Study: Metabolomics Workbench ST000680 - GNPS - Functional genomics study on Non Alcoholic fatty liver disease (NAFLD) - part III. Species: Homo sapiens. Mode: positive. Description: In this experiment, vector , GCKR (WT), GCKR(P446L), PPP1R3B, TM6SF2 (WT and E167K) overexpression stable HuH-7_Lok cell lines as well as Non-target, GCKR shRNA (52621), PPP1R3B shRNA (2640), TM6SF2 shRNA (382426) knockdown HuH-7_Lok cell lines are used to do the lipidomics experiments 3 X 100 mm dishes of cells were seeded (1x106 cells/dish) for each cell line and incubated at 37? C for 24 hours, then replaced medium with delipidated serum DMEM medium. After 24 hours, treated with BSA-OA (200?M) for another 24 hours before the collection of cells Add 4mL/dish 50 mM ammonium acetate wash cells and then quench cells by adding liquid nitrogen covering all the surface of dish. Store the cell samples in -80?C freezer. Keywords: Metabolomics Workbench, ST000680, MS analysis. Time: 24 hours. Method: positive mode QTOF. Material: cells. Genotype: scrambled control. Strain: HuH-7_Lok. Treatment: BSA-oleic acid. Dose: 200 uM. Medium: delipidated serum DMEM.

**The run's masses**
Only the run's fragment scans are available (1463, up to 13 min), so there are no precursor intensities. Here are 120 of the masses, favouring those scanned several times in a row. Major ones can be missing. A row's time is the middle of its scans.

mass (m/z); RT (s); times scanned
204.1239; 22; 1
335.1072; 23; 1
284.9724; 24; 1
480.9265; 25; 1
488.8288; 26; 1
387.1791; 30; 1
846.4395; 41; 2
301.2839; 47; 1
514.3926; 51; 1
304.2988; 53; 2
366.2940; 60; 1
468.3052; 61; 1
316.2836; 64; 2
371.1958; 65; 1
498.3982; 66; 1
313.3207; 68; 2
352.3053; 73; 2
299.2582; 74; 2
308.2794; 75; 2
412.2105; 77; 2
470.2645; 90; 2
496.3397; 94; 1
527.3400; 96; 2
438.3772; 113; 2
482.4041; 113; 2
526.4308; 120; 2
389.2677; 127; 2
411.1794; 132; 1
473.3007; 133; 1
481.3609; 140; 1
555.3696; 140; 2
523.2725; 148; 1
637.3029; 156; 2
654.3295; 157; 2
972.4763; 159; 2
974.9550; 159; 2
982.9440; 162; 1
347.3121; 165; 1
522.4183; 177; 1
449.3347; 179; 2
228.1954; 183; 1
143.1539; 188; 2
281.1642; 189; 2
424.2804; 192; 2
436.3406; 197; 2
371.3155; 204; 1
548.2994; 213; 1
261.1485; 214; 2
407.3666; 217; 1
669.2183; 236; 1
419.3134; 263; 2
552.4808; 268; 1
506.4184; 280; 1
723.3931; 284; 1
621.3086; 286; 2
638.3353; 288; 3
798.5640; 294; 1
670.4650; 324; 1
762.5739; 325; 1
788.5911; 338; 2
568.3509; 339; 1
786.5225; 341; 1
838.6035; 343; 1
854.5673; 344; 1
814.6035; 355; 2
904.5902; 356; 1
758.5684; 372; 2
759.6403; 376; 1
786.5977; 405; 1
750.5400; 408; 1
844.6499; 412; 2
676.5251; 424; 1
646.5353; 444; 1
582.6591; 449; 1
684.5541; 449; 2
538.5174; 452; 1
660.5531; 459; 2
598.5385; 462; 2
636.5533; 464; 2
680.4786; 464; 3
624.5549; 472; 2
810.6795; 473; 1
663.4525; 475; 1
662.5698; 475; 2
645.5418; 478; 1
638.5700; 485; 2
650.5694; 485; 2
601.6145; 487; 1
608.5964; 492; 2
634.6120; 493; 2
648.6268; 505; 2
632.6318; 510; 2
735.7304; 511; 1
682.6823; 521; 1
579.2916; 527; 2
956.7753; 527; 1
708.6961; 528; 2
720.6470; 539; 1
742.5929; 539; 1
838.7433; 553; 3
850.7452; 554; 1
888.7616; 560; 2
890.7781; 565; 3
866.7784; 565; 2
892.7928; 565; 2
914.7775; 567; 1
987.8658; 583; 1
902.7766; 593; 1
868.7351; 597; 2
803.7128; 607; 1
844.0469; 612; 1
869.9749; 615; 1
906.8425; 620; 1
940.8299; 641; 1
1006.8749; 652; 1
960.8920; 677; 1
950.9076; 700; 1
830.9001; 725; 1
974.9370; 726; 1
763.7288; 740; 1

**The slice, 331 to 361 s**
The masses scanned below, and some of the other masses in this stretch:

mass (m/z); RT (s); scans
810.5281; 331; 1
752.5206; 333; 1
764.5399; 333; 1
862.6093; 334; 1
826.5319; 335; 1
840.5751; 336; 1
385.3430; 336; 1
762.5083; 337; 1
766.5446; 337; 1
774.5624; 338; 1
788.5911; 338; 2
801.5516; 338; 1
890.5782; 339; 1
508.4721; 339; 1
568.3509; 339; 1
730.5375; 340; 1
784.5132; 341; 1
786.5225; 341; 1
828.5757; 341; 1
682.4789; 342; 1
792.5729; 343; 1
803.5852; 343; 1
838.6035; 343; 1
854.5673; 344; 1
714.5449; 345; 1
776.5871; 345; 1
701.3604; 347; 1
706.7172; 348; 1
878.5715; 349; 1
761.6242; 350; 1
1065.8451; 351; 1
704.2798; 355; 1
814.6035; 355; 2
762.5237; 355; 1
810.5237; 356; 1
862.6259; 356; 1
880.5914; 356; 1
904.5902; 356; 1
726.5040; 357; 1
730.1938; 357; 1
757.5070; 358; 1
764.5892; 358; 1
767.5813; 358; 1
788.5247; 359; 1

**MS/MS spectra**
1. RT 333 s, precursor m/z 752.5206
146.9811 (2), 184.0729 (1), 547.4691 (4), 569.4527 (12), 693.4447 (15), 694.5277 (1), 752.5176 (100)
Ion C40H76NNaO8P+, likely [M+Na]+ of C40H76NO8P; structure open.
Peaks: m/z 146.9811 C2H5NaO4P+; m/z 693.4447 C37H67NaO8P+ (C3H9N lost); m/z 752.5176 precursor

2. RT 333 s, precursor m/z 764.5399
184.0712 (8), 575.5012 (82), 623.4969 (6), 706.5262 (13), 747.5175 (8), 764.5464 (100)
Level 3: PG 34:2 | C40H75O10P | [M+NH4]+. Only the total of carbons and double bonds is known.
Peaks: m/z 575.5012 C37H67O4+; m/z 747.5175 C40H76O10P+ (NH3 lost); m/z 764.5464 precursor

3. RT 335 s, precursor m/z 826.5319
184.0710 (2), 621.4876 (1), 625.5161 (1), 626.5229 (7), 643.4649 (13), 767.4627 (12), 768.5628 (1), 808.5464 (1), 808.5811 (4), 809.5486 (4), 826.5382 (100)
Ion C46H78NNaO8P+, likely [M+Na]+ of C46H78NO8P; structure open. Likely class: Glycerophospholipids.
Peaks: m/z 767.4627 C43H69NaO8P+ (C3H9N lost); m/z 826.5382 precursor

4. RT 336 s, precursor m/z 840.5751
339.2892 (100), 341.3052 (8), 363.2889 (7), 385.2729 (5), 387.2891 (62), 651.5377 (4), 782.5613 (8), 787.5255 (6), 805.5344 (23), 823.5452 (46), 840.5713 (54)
Ion C46H83NO10P+, likely [M+NH4]+ of C46H79O10P; structure open.
Peaks: m/z 339.2892 C21H39O3+; m/z 341.3052 C21H41O3+; m/z 363.2889 C23H39O3+; m/z 387.2891 C25H39O3+; m/z 787.5255 C46H76O8P+ (2 H2O + NH3 lost); m/z 805.5344 C46H78O9P+ (H2O + NH3 lost); m/z 823.5452 C46H80O10P+ (NH3 lost); m/z 840.5713 precursor

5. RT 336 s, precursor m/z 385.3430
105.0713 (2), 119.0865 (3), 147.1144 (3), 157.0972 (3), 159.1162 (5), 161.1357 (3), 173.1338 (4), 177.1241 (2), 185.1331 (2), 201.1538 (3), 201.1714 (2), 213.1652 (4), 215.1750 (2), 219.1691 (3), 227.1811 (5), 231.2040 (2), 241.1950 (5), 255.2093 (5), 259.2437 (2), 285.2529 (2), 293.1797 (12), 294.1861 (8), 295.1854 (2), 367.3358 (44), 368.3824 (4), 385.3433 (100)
Fragments with one fitting formula: 159.1162 C12H15+, 157.0972 C7H13N2O2+. No formula scored well. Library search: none.

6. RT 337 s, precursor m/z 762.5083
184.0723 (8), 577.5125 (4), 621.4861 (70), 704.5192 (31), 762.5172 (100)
The ion is best explained as C43H73NO8P+.
Peaks: m/z 184.0723 C5H15NO4P+

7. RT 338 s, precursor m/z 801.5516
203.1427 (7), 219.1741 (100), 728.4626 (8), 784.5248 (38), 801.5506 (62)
Tentatively Irganox 3114, CC(C)(C)c1cc(Cn2c(=O)n(Cc3cc(C(C)(C)C)c(O)c(C(C)(C)C)c3)c(=O)n(Cc3cc(C(C)(C)C)c(O)c(C(C)(C)C)c3)c2=O)cc(C(C)(C)C)c1O (C48H69N3O6, [M+NH4]+).
Peaks: m/z 203.1427 C14H19O+; m/z 219.1741 C15H23O+; m/z 728.4626 C44H62N3O6+ (C4H11N lost); m/z 784.5248 C48H70N3O6+ (NH3 lost); m/z 801.5506 precursor
Structure candidates for C48H69N3O6 [M+NH4]+, most likely first: Irganox 3114, CC(C)(C)c1cc(Cn2c(=O)n(Cc3cc(C(C)(C)C)c(O)c(C(C)(C)C)c3)c(=O)n(Cc3cc(C(C)(C)C)c(O)c(C(C)(C)C)c3)c2=O)cc(C(C)(C)C)c1O: 0.66; none of these: 0.34

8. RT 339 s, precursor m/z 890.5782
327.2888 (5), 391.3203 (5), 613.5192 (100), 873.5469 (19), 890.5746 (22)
Fragments are those of a phosphatidylinositol. Mass fits PI 37:4, C46H81O13P, as [M+NH4]+.
Peaks: m/z 327.2888 C20H39O3+; m/z 391.3203 C25H43O3+; m/z 613.5192 C40H69O4+; m/z 873.5469 C46H82O13P+ (NH3 lost); m/z 890.5746 precursor

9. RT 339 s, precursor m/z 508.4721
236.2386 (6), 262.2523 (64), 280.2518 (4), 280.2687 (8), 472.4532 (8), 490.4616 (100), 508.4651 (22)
A weak lead: Cer 32:2;O2, C32H61NO3, [M+H]+.
Peaks: m/z 262.2523 C18H32N+; m/z 472.4532 C32H58NO+ (2 H2O lost); m/z 490.4616 C32H60NO2+ (H2O lost)

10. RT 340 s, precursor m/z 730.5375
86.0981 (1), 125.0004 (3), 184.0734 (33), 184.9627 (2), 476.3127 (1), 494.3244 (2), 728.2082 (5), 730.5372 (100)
Fragments are those of a phosphatidylcholine. Mass fits PC 32:2, C40H76NO8P, as [M+H]+.
Peaks: m/z 125.0004 C2H6O4P+; m/z 184.0734 C5H15NO4P+; m/z 476.3127 C24H47NO6P+; m/z 494.3244 C24H49NO7P+; m/z 730.5372 precursor

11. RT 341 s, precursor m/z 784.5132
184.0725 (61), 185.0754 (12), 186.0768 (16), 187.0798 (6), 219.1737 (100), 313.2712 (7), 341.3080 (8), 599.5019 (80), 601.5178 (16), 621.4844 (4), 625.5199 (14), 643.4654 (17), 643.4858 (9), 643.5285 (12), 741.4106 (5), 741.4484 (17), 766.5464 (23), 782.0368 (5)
Level 3: PS 36:4 | C42H74NO10P | [M+H]+. Sum composition; the individual chains are not resolved.
Peaks: m/z 219.1737 C15H23O+; m/z 599.5019 C39H67O4+; m/z 601.5178 C39H69O4+; m/z 625.5199 C41H69O4+; m/z 643.4858 C40H68O4P+; m/z 643.5285 C41H71O5+

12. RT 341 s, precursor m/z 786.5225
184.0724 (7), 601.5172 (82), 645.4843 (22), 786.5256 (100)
phosphatidylserine; PS 36:3; C42H76NO10P; [M+H]+.
Peaks: m/z 601.5172 C39H69O4+; m/z 645.4843 C36H70O7P+; m/z 786.5256 precursor

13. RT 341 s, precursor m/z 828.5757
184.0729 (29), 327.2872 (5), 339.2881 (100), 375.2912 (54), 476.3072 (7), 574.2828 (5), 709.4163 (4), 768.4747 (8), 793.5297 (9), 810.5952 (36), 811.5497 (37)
A weak lead: PS 39:3, C45H82NO10P, [M+H]+.
Peaks: m/z 184.0729 C5H15NO4P+; m/z 339.2881 C21H39O3+; m/z 811.5497 C45H80O10P+ (NH3 lost)

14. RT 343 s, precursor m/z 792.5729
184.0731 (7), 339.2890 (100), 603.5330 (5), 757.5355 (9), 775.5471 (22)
Ion C42H83NO10P+, likely [M+NH4]+ of C42H79O10P; structure open.
Peaks: m/z 184.0731 C5H15NO4P+; m/z 339.2890 C21H39O3+; m/z 603.5330 C39H71O4+; m/z 757.5355 C42H78O9P+ (H2O + NH3 lost); m/z 775.5471 C42H80O10P+ (NH3 lost)

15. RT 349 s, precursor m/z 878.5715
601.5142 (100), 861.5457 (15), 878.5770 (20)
phosphatidylinositol; PI 36:3; C45H81O13P; [M+NH4]+.
Peaks: m/z 861.5457 C45H82O13P+ (NH3 lost); m/z 878.5770 precursor

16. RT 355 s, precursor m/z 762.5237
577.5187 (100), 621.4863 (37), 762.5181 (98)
PS 34:1, C40H76NO10P, [M+H]+; phosphatidylserine by its class-specific fragments. Sum composition; the individual chains are not resolved.
Peaks: m/z 577.5187 C37H69O4+; m/z 621.4863 C34H70O7P+

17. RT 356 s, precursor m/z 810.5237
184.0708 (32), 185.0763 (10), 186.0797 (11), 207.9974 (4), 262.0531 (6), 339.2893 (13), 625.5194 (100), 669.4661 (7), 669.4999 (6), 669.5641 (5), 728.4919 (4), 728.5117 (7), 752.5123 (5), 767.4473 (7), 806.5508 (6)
Composition C44H77NO10P+; not identified further.
Peaks: m/z 339.2893 C21H39O3+; m/z 669.4999 C42H70O4P+

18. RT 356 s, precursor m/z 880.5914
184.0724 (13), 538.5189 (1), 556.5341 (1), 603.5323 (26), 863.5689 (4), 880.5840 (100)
Precursor ion composition C45H87NO13P+; no structure assigned.
Peaks: m/z 184.0724 C5H15NO4P+; m/z 538.5189 C34H68NO3+; m/z 603.5323 C39H71O4+; m/z 863.5689 C45H84O13P+ (NH3 lost); m/z 880.5840 precursor

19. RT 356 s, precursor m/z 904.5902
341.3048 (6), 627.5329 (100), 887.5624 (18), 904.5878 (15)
Ion C47H87NO13P+, likely [M+NH4]+ of C47H83O13P; structure open.
Peaks: m/z 341.3048 C21H41O3+; m/z 627.5329 C41H71O4+; m/z 887.5624 C47H84O13P+ (NH3 lost); m/z 904.5878 precursor

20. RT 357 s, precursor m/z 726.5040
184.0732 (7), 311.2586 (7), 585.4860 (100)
Composition C40H73NO8P+; not identified further.
Peaks: m/z 184.0732 C5H15NO4P+; m/z 311.2586 C19H35O3+; m/z 585.4860 C38H65O4+

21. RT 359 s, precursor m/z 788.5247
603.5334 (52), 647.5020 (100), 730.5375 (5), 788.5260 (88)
Level 3: PE 40:8 | C45H74NO8P | [M+H]+.
Peaks: m/z 603.5334 C39H71O4+; m/z 788.5260 precursor

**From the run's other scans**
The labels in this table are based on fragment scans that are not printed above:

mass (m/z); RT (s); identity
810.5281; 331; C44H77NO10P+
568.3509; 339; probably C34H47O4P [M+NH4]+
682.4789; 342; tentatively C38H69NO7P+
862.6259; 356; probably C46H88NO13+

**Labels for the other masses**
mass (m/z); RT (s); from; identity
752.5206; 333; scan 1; probably C40H76NO8P [M+Na]+
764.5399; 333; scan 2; PG 34:2 or its isomer BMP, C40H75O10P [M+NH4]+
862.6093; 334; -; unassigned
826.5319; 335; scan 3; probably C46H78NO8P [M+Na]+
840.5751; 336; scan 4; probably C46H79O10P [M+NH4]+
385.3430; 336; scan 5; unassigned
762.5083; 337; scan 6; C43H73NO8P+
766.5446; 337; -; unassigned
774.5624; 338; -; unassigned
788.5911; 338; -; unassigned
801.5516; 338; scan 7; tentatively Irganox 3114, C48H69N3O6 [M+NH4]+, usually a lab contaminant
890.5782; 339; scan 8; PI 37:4, C46H81O13P [M+NH4]+
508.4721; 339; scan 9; tentatively Cer 32:2;O2, C32H61NO3 [M+H]+
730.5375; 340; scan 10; PC 32:2, C40H76NO8P [M+H]+
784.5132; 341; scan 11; PS 36:4, C42H74NO10P [M+H]+
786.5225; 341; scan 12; PS 36:3, C42H76NO10P [M+H]+
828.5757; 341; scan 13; tentatively PS 39:3, C45H82NO10P [M+H]+
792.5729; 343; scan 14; probably C42H79O10P [M+NH4]+
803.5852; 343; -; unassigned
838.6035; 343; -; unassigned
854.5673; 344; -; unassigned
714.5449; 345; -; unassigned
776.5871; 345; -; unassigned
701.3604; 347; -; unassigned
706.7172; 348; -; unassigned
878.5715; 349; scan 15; PI 36:3, C45H81O13P [M+NH4]+
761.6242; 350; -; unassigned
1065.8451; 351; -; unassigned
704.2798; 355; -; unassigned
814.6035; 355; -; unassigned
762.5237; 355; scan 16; PS 34:1, C40H76NO10P [M+H]+
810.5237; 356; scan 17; C44H77NO10P+
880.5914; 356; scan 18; C45H87NO13P+
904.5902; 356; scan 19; probably C47H83O13P [M+NH4]+
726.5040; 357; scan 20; C40H73NO8P+
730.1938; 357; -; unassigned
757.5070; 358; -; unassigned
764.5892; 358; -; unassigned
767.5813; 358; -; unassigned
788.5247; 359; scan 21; PE 40:8, C45H74NO8P [M+H]+